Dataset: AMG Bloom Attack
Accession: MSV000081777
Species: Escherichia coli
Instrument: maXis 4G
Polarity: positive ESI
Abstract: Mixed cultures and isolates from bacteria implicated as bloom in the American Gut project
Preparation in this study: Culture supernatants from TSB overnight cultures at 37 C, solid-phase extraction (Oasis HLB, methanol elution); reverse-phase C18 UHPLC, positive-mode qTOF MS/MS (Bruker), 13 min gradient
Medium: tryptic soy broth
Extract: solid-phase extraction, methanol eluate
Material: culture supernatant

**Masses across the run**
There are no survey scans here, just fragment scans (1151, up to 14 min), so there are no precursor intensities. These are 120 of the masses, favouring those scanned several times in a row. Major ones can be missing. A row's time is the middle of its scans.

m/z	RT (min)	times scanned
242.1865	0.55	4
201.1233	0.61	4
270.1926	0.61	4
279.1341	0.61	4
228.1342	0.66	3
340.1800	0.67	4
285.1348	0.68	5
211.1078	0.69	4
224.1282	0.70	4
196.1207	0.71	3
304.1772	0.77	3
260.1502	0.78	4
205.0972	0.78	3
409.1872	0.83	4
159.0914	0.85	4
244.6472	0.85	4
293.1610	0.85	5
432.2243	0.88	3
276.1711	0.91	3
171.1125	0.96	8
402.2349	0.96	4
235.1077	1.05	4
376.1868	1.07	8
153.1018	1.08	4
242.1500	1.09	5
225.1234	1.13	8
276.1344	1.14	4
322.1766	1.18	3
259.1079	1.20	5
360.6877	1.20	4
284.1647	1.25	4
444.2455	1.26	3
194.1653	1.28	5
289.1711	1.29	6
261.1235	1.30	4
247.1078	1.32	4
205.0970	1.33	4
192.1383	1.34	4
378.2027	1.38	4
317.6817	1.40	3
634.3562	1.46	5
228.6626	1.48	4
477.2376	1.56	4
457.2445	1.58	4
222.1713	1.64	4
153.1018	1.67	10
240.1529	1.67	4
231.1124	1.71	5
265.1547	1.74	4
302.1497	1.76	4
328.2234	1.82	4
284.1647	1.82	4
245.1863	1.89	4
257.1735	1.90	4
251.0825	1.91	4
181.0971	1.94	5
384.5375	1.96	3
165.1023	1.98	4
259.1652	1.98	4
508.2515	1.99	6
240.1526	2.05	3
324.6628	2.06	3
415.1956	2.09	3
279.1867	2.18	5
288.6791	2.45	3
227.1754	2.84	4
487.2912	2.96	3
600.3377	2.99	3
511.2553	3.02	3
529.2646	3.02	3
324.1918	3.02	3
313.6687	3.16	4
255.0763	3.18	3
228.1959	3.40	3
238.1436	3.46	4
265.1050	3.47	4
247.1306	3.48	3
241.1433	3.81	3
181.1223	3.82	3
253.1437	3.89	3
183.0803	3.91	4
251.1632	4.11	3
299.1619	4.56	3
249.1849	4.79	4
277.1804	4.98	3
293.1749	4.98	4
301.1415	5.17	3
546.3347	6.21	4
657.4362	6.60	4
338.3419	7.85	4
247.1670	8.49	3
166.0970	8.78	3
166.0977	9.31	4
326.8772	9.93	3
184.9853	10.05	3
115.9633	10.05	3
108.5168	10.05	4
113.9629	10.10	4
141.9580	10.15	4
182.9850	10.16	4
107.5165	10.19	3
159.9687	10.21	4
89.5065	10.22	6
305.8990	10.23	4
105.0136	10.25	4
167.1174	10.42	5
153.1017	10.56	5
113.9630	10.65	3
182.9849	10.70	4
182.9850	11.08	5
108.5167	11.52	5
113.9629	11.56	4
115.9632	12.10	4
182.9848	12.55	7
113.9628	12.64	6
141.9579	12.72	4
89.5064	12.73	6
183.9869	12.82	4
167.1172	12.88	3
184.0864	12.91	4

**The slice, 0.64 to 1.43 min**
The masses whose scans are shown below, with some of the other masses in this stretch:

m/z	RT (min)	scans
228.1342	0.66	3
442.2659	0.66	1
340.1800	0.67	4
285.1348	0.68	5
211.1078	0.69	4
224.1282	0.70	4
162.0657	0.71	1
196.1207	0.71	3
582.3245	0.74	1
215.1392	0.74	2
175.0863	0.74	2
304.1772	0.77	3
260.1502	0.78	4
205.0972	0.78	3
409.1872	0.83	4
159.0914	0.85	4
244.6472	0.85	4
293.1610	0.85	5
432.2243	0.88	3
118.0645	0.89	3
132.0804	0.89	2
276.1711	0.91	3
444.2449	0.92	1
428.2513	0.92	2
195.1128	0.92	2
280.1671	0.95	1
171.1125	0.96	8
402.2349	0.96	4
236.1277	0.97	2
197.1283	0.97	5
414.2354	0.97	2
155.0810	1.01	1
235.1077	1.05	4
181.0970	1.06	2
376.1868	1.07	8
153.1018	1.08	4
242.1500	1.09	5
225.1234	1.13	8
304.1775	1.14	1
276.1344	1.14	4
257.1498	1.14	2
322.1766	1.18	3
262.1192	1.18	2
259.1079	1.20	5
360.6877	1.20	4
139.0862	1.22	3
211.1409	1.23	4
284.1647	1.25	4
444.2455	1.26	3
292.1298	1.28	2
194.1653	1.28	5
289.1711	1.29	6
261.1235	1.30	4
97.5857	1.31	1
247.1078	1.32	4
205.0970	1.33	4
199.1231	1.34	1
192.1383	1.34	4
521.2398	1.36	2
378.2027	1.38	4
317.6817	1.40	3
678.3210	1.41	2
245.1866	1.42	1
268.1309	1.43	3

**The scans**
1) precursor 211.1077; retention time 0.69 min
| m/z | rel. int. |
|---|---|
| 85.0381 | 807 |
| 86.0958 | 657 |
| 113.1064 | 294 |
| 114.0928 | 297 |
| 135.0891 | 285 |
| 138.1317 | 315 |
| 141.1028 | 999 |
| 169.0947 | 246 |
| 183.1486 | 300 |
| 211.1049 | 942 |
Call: Composition C10H15N2O3+; not identified further. Confidence 0.97. Likely class: Carboxylic acids and derivatives. This scan alone may not settle the call.
Fragment ions: 85.0381 = C3H5N2O+ | 86.0958 = C5H12N+ | 113.1064 = C6H13N2+ (C4H2O3 lost) | 141.1028 = C7H13N2O+ (C3H2O2 lost) | 211.1049 = precursor
Chance of each structure for C10H14N2O3 [M+H]+: 1-acetyl-3-(2-methylpropylidene)piperazine-2,5-dione, CC(=O)N1CC(=O)NC(=CC(C)C)C1=O, p=0.11 | not listed, p=0.89

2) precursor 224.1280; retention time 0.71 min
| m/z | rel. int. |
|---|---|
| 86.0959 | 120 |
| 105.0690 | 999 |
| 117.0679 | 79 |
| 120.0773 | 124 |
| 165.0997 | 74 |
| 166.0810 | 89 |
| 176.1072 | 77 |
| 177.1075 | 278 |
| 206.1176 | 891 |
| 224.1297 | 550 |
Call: Tentative composition C12H18NO3+. Confidence 0.88.
Fragment ions: 86.0959 = C5H12N+ | 105.0690 = C8H9+ | 176.1072 = C11H14NO+ (CH4O2 lost) | 206.1176 = C12H16NO2+ (H2O lost) | 224.1297 = precursor

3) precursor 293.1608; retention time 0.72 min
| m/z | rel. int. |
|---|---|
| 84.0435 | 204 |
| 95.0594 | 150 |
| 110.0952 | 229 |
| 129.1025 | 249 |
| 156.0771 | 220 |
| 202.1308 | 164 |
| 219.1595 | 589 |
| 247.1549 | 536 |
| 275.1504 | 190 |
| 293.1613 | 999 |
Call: Ion C14H21N4O3+, likely [M+H]+ of C14H20N4O3; structure open. Confidence 0.73. Likely class: Carboxylic acids and derivatives.
Fragment ions: 84.0435 = C4H6NO+ | 95.0594 = C5H7N2+ | 110.0952 = C7H12N+ | 129.1025 = C6H13N2O+ | 156.0771 = C6H10N3O2+ | 219.1595 = C12H19N4+ (C2H2O3 lost) | 247.1549 = C13H19N4O+ (CH2O2 lost) | 275.1504 = C14H19N4O2+ (H2O lost) | 293.1613 = precursor

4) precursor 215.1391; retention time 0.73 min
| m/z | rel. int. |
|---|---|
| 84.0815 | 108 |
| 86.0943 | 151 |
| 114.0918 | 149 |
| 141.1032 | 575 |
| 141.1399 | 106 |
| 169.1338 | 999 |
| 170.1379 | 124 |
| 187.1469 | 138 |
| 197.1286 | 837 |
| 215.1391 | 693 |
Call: Ion C10H19N2O3+, likely [M+H]+ of C10H18N2O3; structure open. Confidence 0.89.
Fragment ions: 84.0815 = C5H10N+ | 114.0918 = C6H12NO+ | 141.1032 = C7H13N2O+ (C3H6O2 lost) | 141.1399 = C8H17N2+ (C2H2O3 lost) | 169.1338 = C9H17N2O+ (CH2O2 lost) | 197.1286 = C10H17N2O2+ (H2O lost) | 215.1391 = precursor
Chance of each structure for C10H18N2O3 [M+H]+: CC(C)CC1NC(=O)C(C(C)O)NC1=O, p=0.19 | 3-butan-2-yl-6-(1-hydroxyethyl)piperazine-2,5-dione, CCC(C)C1NC(=O)C(C(C)O)NC1=O (in silico), p=0.05 | not listed, p=0.76

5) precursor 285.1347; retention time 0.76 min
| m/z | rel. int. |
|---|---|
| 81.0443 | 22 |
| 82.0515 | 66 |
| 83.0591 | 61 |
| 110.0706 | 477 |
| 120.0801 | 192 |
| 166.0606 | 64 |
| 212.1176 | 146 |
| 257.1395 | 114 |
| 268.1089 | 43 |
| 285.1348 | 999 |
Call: [M+H]+ of C15H16N4O2; probably CYCLO(-HIS-PHE), O=C1NC(Cc2cnc[nH]2)C(=O)NC1Cc1ccccc1 or a near isomer. Confidence 0.70. Likely class: Carboxylic acids and derivatives.
Fragment ions: 81.0443 = C4H5N2+ | 83.0591 = C4H7N2+ | 110.0706 = C5H8N3+ | 120.0801 = C8H10N+ | 166.0606 = C7H8N3O2+ | 212.1176 = C13H14N3+ (C2H3NO2 lost) | 257.1395 = C14H17N4O+ (CO lost) | 268.1089 = C15H14N3O2+ (NH3 lost) | 285.1348 = precursor

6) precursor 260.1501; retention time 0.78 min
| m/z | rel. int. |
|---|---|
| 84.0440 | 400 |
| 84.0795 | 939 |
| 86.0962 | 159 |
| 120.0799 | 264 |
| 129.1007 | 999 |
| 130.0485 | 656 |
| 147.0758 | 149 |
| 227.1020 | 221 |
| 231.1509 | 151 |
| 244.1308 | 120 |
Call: Tentative composition C12H22NO5+. This spectrum alone may not be enough to confirm it. Confidence 0.58.
Fragment ions: 84.0440 = C4H6NO+ | 84.0795 = C5H10N+ | 86.0962 = C5H12N+ | 120.0799 = C8H10N+ | 130.0485 = C5H8NO3+

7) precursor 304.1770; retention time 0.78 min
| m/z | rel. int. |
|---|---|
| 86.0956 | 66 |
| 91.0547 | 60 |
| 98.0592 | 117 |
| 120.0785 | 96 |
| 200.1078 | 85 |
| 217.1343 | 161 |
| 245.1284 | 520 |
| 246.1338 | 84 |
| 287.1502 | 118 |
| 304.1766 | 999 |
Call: [M+H]+ of C15H21N5O2; probably N=C(N)NCCCC1NC(=O)C(Cc2ccccc2)NC1=O or a near isomer. Confidence 0.73.
Fragment ions: 86.0956 = C5H12N+ | 91.0547 = C7H7+ | 98.0592 = C5H8NO+ | 200.1078 = C13H14NO+ | 217.1343 = C13H17N2O+ (C2H5N3O lost) | 245.1284 = C14H17N2O2+ (CH5N3 lost) | 287.1502 = C15H19N4O2+ (NH3 lost) | 304.1766 = precursor

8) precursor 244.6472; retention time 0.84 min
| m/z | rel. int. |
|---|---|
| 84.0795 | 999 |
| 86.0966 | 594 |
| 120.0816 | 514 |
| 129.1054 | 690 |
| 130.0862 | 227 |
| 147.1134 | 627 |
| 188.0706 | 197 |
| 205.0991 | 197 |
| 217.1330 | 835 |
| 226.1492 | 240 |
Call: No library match. No formula scored well.

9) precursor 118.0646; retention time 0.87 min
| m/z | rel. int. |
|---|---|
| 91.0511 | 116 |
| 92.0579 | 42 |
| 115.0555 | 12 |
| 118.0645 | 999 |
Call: Composition C8H8N+; not identified further. This scan alone may not settle the call.

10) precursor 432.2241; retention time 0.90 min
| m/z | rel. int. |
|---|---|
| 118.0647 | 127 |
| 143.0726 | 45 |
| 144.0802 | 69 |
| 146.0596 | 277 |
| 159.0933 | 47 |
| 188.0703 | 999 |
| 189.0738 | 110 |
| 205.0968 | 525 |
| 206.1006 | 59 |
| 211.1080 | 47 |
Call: Tentatively CC(C)CC(NC(=O)C(N)CC(N)=O)C(=O)NC(Cc1c[nH]c2ccccc12)C(=O)O or a related isomer (C21H29N5O5, [M+H]+). Confidence 0.52. Likely class: Polypeptides.
Fragment ions: 118.0647 = C8H8N+ | 144.0802 = C10H10N+ | 146.0596 = C9H8NO+ | 188.0703 = C11H10NO2+ | 205.0968 = C11H13N2O2+ | 211.1080 = C10H15N2O3+
Chance of each structure for C21H29N5O5 [M+H]+: CC(C)CC(NC(=O)C(N)CC(N)=O)C(=O)NC(Cc1c[nH]c2ccccc12)C(=O)O, p=0.23 | CCC(C)C(NC(=O)C(N)CC(N)=O)C(=O)NC(Cc1c[nH]c2ccccc12)C(=O)O, p=0.07 | not listed, p=0.70

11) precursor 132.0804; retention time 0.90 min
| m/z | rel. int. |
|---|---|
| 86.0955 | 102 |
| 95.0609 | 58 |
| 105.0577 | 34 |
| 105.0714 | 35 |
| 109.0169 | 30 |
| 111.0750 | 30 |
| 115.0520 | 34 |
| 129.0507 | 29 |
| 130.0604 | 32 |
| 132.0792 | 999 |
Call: Tentative composition C9H10N+. May be an in-source fragment.

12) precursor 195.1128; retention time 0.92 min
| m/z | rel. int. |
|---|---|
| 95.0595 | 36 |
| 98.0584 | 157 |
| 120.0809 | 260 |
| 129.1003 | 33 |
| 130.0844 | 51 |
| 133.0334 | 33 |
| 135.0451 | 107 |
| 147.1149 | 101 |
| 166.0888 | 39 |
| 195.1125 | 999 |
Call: Tentative composition C10H15N2O2+. Confidence 0.60.
Fragment ions: 95.0595 = C5H7N2+ | 98.0584 = C5H8NO+ (C5H7NO lost) | 120.0809 = C8H10N+ (C2H5NO2 lost) | 129.1003 = C6H13N2O+ (C4H2O lost) | 130.0844 = C6H12NO2+ (C4H3N lost) | 135.0451 = C8H7O2+ (C2H8N2 lost) | 195.1125 = precursor

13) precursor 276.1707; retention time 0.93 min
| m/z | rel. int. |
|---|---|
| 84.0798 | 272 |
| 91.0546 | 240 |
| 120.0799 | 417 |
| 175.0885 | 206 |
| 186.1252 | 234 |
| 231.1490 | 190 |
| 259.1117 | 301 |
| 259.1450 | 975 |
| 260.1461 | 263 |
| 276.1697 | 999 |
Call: Tentative composition C15H22N3O2+. Confidence 0.60.
Fragment ions: 84.0798 = C5H10N+ | 91.0546 = C7H7+ | 120.0799 = C8H10N+ | 186.1252 = C8H16N3O2+ (C7H6 lost) | 231.1490 = C14H19N2O+ (CH3NO lost) | 259.1450 = C15H19N2O2+ (NH3 lost) | 276.1697 = precursor

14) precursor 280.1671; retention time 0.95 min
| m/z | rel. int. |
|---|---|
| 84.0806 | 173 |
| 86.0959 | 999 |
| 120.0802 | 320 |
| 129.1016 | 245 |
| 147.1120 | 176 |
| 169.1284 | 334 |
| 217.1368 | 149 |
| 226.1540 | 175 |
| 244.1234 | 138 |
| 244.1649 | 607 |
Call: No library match. No formula scored well. Low-mass fragments fit 86.0959 C5H12N+, 84.0806 C5H10N+. Possible markers: 84.0806 (lysine or pipecolate immonium).

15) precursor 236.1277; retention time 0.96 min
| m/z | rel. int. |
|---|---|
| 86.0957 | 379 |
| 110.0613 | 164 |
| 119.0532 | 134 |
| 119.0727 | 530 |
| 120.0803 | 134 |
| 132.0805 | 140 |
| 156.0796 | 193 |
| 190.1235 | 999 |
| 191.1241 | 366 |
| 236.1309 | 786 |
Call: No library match. Candidate ion formulas, none certain: C13H18NO3+, score 0.87. The first would be C13H17NO3 as [M+H]+. If C13H18NO3+: fragment formulas: 190.1235 C12H16NO+, 156.0796 C11H10N+, 132.0805 C9H10N+, 120.0803 C8H10N+, 110.0613 C6H8NO+, 86.0957 C5H12N+.

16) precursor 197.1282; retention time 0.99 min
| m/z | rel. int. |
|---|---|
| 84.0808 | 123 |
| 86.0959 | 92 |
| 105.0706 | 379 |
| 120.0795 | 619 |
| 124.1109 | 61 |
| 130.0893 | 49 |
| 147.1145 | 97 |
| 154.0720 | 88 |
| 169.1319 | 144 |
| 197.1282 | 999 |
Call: Ion C10H17N2O2+, likely [M+H]+ of C10H16N2O2; structure open. Confidence 0.73.
Fragment ions: 84.0808 = C5H10N+ | 86.0959 = C5H12N+ | 105.0706 = C8H9+ (C2H8N2O2 lost) | 120.0795 = C8H10N+ (C2H7NO2 lost) | 124.1109 = C8H14N+ (C2H3NO2 lost) | 169.1319 = C9H17N2O+ (CO lost) | 197.1282 = precursor

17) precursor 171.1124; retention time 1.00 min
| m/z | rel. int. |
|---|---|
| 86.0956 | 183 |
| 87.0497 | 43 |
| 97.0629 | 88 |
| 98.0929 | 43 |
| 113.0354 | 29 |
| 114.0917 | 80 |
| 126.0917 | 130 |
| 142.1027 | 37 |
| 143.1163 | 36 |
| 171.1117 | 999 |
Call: Ion C8H15N2O2+, likely [M+H]+ of C8H14N2O2; structure open. This scan alone may not settle the call. Confidence 0.93.
Fragment ions: 86.0956 = C5H12N+ (C3H3NO2 lost) | 113.0354 = C4H5N2O2+ (C4H10 lost) | 114.0917 = C6H12NO+ (C2H3NO lost) | 126.0917 = C7H12NO+ (CH3NO lost) | 143.1163 = C7H15N2O+ (CO lost) | 171.1117 = precursor
Chance of each structure for C8H14N2O2 [M+H]+: CCC(C)C1NC(=O)CNC1=O, p=0.11 | 3-(2-methylpropyl)piperazine-2,5-dione, CC(C)CC1NC(=O)CNC1=O, p=0.10 | 3,3-diethylpiperazine-2,5-dione, CCC1(CC)NC(=O)CNC1=O, p=0.10 | 5,5-diethyl-1,3-diazinane-4,6-dione, CCC1(CC)C(=O)NCNC1=O, p=0.04 | not listed, p=0.65

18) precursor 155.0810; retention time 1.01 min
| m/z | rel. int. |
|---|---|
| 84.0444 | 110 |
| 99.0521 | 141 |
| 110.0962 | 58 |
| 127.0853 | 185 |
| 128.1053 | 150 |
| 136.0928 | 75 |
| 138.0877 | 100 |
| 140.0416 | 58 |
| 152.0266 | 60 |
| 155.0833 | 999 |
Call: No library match. No formula scored well. Mass differences fit CO to 127.0853. Low-mass fragments fit 84.0444 C4H6NO+. Possible markers: 84.0444 (glutamate or glutamine fragment).

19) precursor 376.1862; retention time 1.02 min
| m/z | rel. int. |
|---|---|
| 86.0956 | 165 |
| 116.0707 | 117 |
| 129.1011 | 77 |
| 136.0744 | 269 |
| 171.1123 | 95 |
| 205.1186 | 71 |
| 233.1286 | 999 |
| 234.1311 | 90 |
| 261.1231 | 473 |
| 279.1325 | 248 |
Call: [M+H]+ of C19H25N3O5; probably Pro-Tyr-Pro, O=C(NC(Cc1ccc(O)cc1)C(=O)N1CCCC1C(=O)O)C1CCCN1 or a near isomer. Confidence 0.71.
Fragment ions: 86.0956 = C5H12N+ | 116.0707 = C5H10NO2+ | 129.1011 = C6H13N2O+ | 136.0744 = C8H10NO+ | 171.1123 = C8H15N2O2+ | 205.1186 = C8H17N2O4+ | 233.1286 = C13H17N2O2+ | 261.1231 = C14H17N2O3+ | 279.1325 = C14H19N2O4+ (C5H7NO lost)

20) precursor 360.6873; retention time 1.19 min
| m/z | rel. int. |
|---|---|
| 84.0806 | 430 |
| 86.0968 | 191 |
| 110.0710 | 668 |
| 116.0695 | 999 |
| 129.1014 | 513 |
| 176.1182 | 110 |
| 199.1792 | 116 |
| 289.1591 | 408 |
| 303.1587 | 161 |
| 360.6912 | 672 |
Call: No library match. No formula scored well. Low-mass fragments fit 116.0695 C5H10NO2+, 86.0968 C5H12N+, 84.0806 C5H10N+. Possible markers: 86.0968 (leucine or isoleucine immonium), 84.0806 (lysine or pipecolate immonium).

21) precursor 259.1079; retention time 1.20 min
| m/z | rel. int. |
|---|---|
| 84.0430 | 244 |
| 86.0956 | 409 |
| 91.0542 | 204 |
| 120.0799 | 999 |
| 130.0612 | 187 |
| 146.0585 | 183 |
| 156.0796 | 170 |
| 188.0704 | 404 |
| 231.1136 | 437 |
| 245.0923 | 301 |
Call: Tentative composition C14H15N2O3+. Confidence 0.64.
Fragment ions: 84.0430 = C4H6NO+ | 91.0542 = C7H7+ | 120.0799 = C8H10N+ | 146.0585 = C9H8NO+ | 156.0796 = C11H10N+ | 188.0704 = C11H10NO2+ (C3H5NO lost) | 231.1136 = C13H15N2O2+ (CO lost) | 245.0923 = C13H13N2O3+ (CH2 lost)

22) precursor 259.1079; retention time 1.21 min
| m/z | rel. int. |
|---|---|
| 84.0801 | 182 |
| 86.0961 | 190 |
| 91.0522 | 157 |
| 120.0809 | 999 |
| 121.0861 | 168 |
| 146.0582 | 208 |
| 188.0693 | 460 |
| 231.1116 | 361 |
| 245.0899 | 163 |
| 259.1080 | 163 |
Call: Tentative composition C14H15N2O3+. Confidence 0.64.
Fragment ions: 84.0801 = C5H10N+ | 120.0809 = C8H10N+ | 146.0582 = C9H8NO+ | 188.0693 = C11H10NO2+ (C3H5NO lost) | 231.1116 = C13H15N2O2+ (CO lost) | 245.0899 = C13H13N2O3+ (CH2 lost) | 259.1080 = precursor

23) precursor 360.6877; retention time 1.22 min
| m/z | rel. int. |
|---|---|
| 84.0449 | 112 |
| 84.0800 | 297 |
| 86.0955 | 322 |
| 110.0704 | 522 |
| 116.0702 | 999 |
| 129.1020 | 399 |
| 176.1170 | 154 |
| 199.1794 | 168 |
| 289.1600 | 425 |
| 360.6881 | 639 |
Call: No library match. No formula scored well. Low-mass fragments fit 116.0702 C5H10NO2+, 86.0955 C5H12N+, 84.0800 C5H10N+, 84.0449 C4H6NO+. Possible markers: 86.0955 (leucine or isoleucine immonium), 84.0800 (lysine or pipecolate immonium).

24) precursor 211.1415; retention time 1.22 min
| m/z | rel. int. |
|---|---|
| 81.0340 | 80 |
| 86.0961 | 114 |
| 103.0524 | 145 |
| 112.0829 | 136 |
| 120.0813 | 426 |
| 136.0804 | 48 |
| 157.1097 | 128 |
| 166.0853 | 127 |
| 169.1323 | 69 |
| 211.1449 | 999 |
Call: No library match. No formula scored well. Mass differences fit 3 H2O to 157.1097. Low-mass fragments fit 86.0961 C5H12N+. Possible markers: 86.0961 (leucine or isoleucine immonium).

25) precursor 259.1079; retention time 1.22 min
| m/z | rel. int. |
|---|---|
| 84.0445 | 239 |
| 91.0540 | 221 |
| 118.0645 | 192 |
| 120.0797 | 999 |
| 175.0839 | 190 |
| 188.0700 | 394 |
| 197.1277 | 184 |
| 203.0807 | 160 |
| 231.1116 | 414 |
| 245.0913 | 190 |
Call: Tentative composition C14H15N2O3+. Confidence 0.64.
Fragment ions: 84.0445 = C4H6NO+ | 91.0540 = C7H7+ | 118.0645 = C8H8N+ | 120.0797 = C8H10N+ | 188.0700 = C11H10NO2+ (C3H5NO lost) | 203.0807 = C11H11N2O2+ (C3H4O lost) | 231.1116 = C13H15N2O2+ (CO lost) | 245.0913 = C13H13N2O3+ (CH2 lost)

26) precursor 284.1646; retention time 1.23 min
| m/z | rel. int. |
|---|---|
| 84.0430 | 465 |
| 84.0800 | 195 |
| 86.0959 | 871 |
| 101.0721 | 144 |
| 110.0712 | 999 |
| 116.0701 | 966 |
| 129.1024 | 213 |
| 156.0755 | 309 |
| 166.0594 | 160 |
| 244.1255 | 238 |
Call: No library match. No formula scored well. Low-mass fragments fit 116.0701 C5H10NO2+, 101.0721 C4H9N2O+, 86.0959 C5H12N+, 84.0800 C5H10N+. Possible markers: 86.0959 (leucine or isoleucine immonium), 84.0800 (lysine or pipecolate immonium).

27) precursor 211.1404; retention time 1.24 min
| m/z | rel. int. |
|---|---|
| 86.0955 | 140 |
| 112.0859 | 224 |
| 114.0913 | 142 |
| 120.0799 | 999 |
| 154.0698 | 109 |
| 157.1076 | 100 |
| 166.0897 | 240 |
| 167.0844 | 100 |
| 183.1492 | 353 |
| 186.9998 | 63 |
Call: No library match. No formula scored well. Mass differences fit 3 H2O to 157.1076. Low-mass fragments fit 86.0955 C5H12N+.

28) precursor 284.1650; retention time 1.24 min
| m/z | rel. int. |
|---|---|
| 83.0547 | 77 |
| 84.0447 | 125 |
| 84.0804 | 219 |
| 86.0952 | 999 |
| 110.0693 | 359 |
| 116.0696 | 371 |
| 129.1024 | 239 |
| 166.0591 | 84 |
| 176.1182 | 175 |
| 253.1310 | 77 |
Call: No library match. No formula scored well. Low-mass fragments fit 116.0696 C5H10NO2+, 86.0952 C5H12N+, 84.0804 C5H10N+, 84.0447 C4H6NO+. Possible markers: 86.0952 (leucine or isoleucine immonium), 84.0804 (lysine or pipecolate immonium).

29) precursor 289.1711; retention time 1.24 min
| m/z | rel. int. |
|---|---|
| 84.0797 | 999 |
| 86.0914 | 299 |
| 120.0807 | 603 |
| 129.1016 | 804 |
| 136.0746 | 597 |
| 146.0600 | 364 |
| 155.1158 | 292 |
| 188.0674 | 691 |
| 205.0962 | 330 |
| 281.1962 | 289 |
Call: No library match. No formula scored well. Mass differences fit C8H13NO5 to 86.0914. Low-mass fragments fit 120.0807 C8H10N+, 84.0797 C5H10N+. Possible markers: 120.0807 (phenylalanine immonium), 84.0797 (lysine or pipecolate immonium).

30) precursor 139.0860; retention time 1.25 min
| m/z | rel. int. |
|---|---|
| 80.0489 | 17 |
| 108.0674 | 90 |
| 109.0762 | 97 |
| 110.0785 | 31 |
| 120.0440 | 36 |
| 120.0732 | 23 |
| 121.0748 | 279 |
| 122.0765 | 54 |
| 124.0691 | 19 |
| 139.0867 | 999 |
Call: Ion C7H11N2O+, likely [M+H]+ of C7H10N2O; structure open. This scan alone may not settle the call. Confidence 0.87.
Fragment ions: 80.0489 = C5H6N+ (C2H5NO lost) | 109.0762 = C6H9N2+ (CH2O lost) | 121.0748 = C7H9N2+ (H2O lost) | 139.0867 = precursor
Chance of each structure for C7H10N2O [M+H]+: 2-(3-methylpyrazin-2-yl)ethanol, Cc1nccnc1CCO, p=0.27 | 2-(6-methylpyrazin-2-yl)ethanol, Cc1cncc(CCO)n1, p=0.19 | 2-(5-methylpyrazin-2-yl)ethanol, Cc1cnc(CCO)cn1, p=0.04 | 3-(2-methyl-1H-imidazol-5-yl)prop-2-en-1-ol, Cc1ncc(C=CCO)[nH]1, p=0.03 | not listed, p=0.47

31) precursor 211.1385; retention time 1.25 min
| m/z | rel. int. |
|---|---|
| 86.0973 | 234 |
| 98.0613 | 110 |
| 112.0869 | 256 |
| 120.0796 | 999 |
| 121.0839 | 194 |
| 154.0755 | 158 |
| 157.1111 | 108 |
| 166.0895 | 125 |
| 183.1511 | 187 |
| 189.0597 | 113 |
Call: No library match. No formula scored well.

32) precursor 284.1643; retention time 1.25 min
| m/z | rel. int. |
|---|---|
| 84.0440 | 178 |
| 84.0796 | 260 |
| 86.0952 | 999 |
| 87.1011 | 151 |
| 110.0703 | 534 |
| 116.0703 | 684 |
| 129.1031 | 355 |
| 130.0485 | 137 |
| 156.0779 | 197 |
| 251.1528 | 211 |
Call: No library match. Candidate ion formulas, none certain: C10H26N3O4S+, score 0.08. Low-mass fragments fit 129.1031 C6H13N2O+, 116.0703 C5H10NO2+, 86.0952 C5H12N+, 84.0796 C5H10N+. Possible markers: 86.0952 (leucine or isoleucine immonium), 84.0796 (lysine or pipecolate immonium).

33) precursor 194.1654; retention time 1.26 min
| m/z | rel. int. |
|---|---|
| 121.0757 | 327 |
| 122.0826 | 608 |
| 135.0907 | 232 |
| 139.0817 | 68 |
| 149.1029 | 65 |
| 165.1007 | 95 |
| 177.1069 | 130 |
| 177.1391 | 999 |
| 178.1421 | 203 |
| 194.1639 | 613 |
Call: Ion C11H20N3+, likely [M+H]+ of C11H19N3; structure open. Confidence 0.89.
Fragment ions: 121.0757 = C7H9N2+ (C4H11N lost) | 135.0907 = C8H11N2+ (C3H9N lost) | 177.1391 = C11H17N2+ (NH3 lost) | 194.1639 = precursor

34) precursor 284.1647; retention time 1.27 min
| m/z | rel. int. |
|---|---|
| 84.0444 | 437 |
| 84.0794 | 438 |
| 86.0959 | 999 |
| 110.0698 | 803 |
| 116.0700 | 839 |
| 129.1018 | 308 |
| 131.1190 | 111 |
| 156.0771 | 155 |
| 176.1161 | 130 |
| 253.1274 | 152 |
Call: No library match. Candidate ion formulas, none certain: C10H26N3O4S+, score 0.10. Low-mass fragments fit 131.1190 C6H15N2O+, 116.0700 C5H10NO2+, 86.0959 C5H12N+, 84.0794 C5H10N+, 84.0444 C4H6NO+. Possible markers: 86.0959 (leucine or isoleucine immonium), 84.0794 (lysine or pipecolate immonium), 84.0444 (glutamate or glutamine fragment).

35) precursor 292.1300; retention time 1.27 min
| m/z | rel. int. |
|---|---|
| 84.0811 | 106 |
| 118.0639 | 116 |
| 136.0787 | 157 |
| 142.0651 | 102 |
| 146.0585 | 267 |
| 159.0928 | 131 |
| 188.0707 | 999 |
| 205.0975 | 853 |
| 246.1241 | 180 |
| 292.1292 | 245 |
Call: [M+H]+ of C14H17N3O4; probably NC(CO)C(=O)NC(Cc1c[nH]c2ccccc12)C(=O)O or a near isomer. Confidence 0.70. Likely class: Carboxylic acids and derivatives.
Fragment ions: 84.0811 = C5H10N+ | 118.0639 = C8H8N+ | 142.0651 = C10H8N+ | 146.0585 = C9H8NO+ | 159.0928 = C10H11N2+ | 188.0707 = C11H10NO2+ | 205.0975 = C11H13N2O2+ (C3H5NO2 lost) | 246.1241 = C13H16N3O2+ (CH2O2 lost) | 292.1292 = precursor

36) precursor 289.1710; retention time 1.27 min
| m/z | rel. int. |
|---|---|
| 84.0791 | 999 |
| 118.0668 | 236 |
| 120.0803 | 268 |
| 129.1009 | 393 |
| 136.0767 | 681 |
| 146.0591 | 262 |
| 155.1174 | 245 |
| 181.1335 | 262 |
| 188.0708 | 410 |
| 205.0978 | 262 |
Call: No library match. No formula scored well. Low-mass fragments fit 84.0791 C5H10N+. Possible markers: 84.0791 (lysine or pipecolate immonium).

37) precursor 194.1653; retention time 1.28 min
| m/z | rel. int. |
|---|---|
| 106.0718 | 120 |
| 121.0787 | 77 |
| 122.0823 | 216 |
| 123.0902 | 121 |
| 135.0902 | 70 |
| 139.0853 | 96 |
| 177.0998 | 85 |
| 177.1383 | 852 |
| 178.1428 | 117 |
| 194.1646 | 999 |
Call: Ion C11H20N3+, likely [M+H]+ of C11H19N3; structure open. This scan alone may not settle the call. Confidence 0.87.
Fragment ions: 123.0902 = C7H11N2+ (C4H9N lost) | 135.0902 = C8H11N2+ (C3H9N lost) | 177.1383 = C11H17N2+ (NH3 lost) | 194.1646 = precursor

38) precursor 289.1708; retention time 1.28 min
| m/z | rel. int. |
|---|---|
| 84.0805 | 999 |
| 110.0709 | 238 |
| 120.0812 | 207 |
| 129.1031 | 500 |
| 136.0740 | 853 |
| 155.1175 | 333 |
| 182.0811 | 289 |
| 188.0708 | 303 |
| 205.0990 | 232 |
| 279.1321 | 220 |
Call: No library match. No formula scored well. Low-mass fragments fit 129.1031 C6H13N2O+, 120.0812 C8H10N+, 84.0805 C5H10N+. Possible markers: 120.0812 (phenylalanine immonium), 84.0805 (lysine or pipecolate immonium).

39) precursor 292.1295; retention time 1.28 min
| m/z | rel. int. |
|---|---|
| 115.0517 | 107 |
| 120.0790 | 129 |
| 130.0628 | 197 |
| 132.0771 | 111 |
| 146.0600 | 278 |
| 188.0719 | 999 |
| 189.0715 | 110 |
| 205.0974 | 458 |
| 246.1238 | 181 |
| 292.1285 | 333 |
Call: [M+H]+ of C14H17N3O4; probably NC(CO)C(=O)NC(Cc1c[nH]c2ccccc12)C(=O)O or a near isomer. Confidence 0.72. Likely class: Carboxylic acids and derivatives.
Fragment ions: 120.0790 = C8H10N+ | 132.0771 = C4H10N3O2+ | 146.0600 = C9H8NO+ | 188.0719 = C11H10NO2+ | 205.0974 = C11H13N2O2+ (C3H5NO2 lost) | 246.1238 = C13H16N3O2+ (CH2O2 lost) | 292.1285 = precursor

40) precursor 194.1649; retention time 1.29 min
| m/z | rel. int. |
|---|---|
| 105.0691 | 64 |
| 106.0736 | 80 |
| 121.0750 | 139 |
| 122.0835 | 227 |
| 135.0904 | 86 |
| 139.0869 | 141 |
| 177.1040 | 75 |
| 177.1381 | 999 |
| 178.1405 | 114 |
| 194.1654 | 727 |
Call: Ion C11H20N3+, likely [M+H]+ of C11H19N3; structure open. This scan alone may not settle the call. Confidence 0.87.
Fragment ions: 105.0691 = C8H9+ (C3H11N3 lost) | 121.0750 = C7H9N2+ (C4H11N lost) | 135.0904 = C8H11N2+ (C3H9N lost) | 177.1381 = C11H17N2+ (NH3 lost) | 194.1654 = precursor

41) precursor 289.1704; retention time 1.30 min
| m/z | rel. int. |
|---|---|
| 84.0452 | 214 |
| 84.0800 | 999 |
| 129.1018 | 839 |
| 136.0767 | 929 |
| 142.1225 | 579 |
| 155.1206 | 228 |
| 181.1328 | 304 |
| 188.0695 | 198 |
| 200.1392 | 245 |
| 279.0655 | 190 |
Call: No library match. No formula scored well. Low-mass fragments fit 84.0800 C5H10N+, 84.0452 C4H6NO+. Possible markers: 84.0800 (lysine or pipecolate immonium), 84.0452 (glutamate or glutamine fragment).

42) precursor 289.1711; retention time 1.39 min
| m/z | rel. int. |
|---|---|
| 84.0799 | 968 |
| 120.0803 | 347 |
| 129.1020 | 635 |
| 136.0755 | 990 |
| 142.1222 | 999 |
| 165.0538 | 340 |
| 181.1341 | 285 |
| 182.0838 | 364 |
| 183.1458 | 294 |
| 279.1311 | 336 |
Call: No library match. No formula scored well. Low-mass fragments fit 84.0799 C5H10N+. Possible markers: 84.0799 (lysine or pipecolate immonium).

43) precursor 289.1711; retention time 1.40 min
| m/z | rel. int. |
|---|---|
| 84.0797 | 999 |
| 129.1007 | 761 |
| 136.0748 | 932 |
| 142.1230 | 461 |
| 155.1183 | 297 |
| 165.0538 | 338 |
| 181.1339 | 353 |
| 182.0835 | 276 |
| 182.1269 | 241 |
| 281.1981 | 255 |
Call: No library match. No formula scored well. Low-mass fragments fit 84.0797 C5H10N+. Possible markers: 84.0797 (lysine or pipecolate immonium).

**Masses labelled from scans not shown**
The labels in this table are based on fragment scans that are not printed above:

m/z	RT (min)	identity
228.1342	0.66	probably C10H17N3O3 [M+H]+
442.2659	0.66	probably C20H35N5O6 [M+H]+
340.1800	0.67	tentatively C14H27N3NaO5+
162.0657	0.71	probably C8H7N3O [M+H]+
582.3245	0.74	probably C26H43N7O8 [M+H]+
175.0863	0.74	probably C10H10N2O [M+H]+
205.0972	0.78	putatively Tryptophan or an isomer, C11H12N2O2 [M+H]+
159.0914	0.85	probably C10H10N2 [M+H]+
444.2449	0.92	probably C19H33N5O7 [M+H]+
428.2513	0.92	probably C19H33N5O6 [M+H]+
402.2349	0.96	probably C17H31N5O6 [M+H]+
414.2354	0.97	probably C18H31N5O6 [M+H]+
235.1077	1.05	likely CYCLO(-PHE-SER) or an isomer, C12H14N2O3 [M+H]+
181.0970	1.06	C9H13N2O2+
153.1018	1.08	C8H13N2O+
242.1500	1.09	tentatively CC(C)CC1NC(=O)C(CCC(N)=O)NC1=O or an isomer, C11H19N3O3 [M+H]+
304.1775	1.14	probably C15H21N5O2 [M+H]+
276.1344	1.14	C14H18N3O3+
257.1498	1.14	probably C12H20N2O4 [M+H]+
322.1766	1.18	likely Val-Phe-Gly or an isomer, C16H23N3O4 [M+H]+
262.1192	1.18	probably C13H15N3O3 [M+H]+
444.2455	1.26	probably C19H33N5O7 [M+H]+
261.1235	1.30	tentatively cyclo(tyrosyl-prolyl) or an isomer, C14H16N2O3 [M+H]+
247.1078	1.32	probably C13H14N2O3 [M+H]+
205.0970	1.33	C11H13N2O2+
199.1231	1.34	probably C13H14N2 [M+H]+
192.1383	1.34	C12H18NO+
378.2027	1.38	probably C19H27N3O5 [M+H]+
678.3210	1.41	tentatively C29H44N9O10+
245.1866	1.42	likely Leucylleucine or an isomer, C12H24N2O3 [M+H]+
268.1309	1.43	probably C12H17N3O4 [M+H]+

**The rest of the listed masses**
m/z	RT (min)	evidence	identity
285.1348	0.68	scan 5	likely CYCLO(-HIS-PHE) or an isomer, C15H16N4O2 [M+H]+
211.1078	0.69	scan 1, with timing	probably [M+H-NH3]+ of the molecule that gives 228.1342 (C10H17N3O3)
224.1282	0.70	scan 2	tentatively C12H18NO3+
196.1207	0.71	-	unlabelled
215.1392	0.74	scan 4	probably C10H18N2O3 [M+H]+
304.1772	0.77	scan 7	likely N=C(N)NCCCC1NC(=O)C(Cc2ccccc2)NC1=O or an isomer, C15H21N5O2 [M+H]+
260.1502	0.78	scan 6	tentatively C12H22NO5+
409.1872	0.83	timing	probably [2M+H]+ of the molecule that gives 205.0972 (putatively Tryptophan or an isomer)
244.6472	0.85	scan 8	unlabelled
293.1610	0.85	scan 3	probably C14H20N4O3 [M+H]+
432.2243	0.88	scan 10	tentatively CC(C)CC(NC(=O)C(N)CC(N)=O)C(=O)NC(Cc1c[nH]c2ccccc12)C(=O)O or an isomer, C21H29N5O5 [M+H]+
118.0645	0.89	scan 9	probably C8H8N+
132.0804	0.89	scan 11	tentatively C9H10N+
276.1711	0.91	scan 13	tentatively C15H22N3O2+
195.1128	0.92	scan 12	tentatively C10H15N2O2+
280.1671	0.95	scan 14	unlabelled
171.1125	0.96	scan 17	probably C8H14N2O2 [M+H]+
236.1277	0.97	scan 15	unlabelled
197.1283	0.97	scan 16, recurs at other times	probably C10H16N2O2 [M+H]+ (perhaps background, or a peak's tail)
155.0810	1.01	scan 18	unlabelled
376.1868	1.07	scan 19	likely Pro-Tyr-Pro or an isomer, C19H25N3O5 [M+H]+
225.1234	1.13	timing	probably [M+H-NH3]+ of the molecule that gives 242.1500 (tentatively CC(C)CC1NC(=O)C(CCC(N)=O)NC1=O or an isomer)
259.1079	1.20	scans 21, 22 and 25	tentatively C14H15N2O3+
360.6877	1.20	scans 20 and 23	unlabelled
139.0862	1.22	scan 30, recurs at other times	probably C7H10N2O [M+H]+ (perhaps background, or a peak's tail)
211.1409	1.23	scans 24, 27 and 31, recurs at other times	unlabelled (perhaps background, or a peak's tail)
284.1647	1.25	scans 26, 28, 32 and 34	unlabelled
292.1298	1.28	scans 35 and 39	likely NC(CO)C(=O)NC(Cc1c[nH]c2ccccc12)C(=O)O or an isomer, C14H17N3O4 [M+H]+
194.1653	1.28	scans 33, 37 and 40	probably C11H19N3 [M+H]+
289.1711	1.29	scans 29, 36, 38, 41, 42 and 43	unlabelled
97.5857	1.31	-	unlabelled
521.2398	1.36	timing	probably [2M+H]+ of the molecule that gives 261.1235 (tentatively cyclo(tyrosyl-prolyl) or an isomer)
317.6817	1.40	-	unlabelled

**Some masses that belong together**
- At 0.66 min, 2 masses probably come from one molecule, C10H17N3O3: 228.1342 [M+H]+ and 211.1078 [M+H-NH3]+.
- At 0.78 min, 2 masses probably come from one molecule, putatively Tryptophan or an isomer (C11H12N2O2): 205.0972 [M+H]+ and 409.1872 [2M+H]+.
- At 1.09 min, 2 masses probably come from one molecule, tentatively CC(C)CC1NC(=O)C(CCC(N)=O)NC1=O or an isomer (C11H19N3O3): 242.1500 [M+H]+ and 225.1234 [M+H-NH3]+.
- At 1.30 min, 2 masses probably come from one molecule, tentatively cyclo(tyrosyl-prolyl) or an isomer (C14H16N2O3): 261.1235 [M+H]+ and 521.2398 [2M+H]+.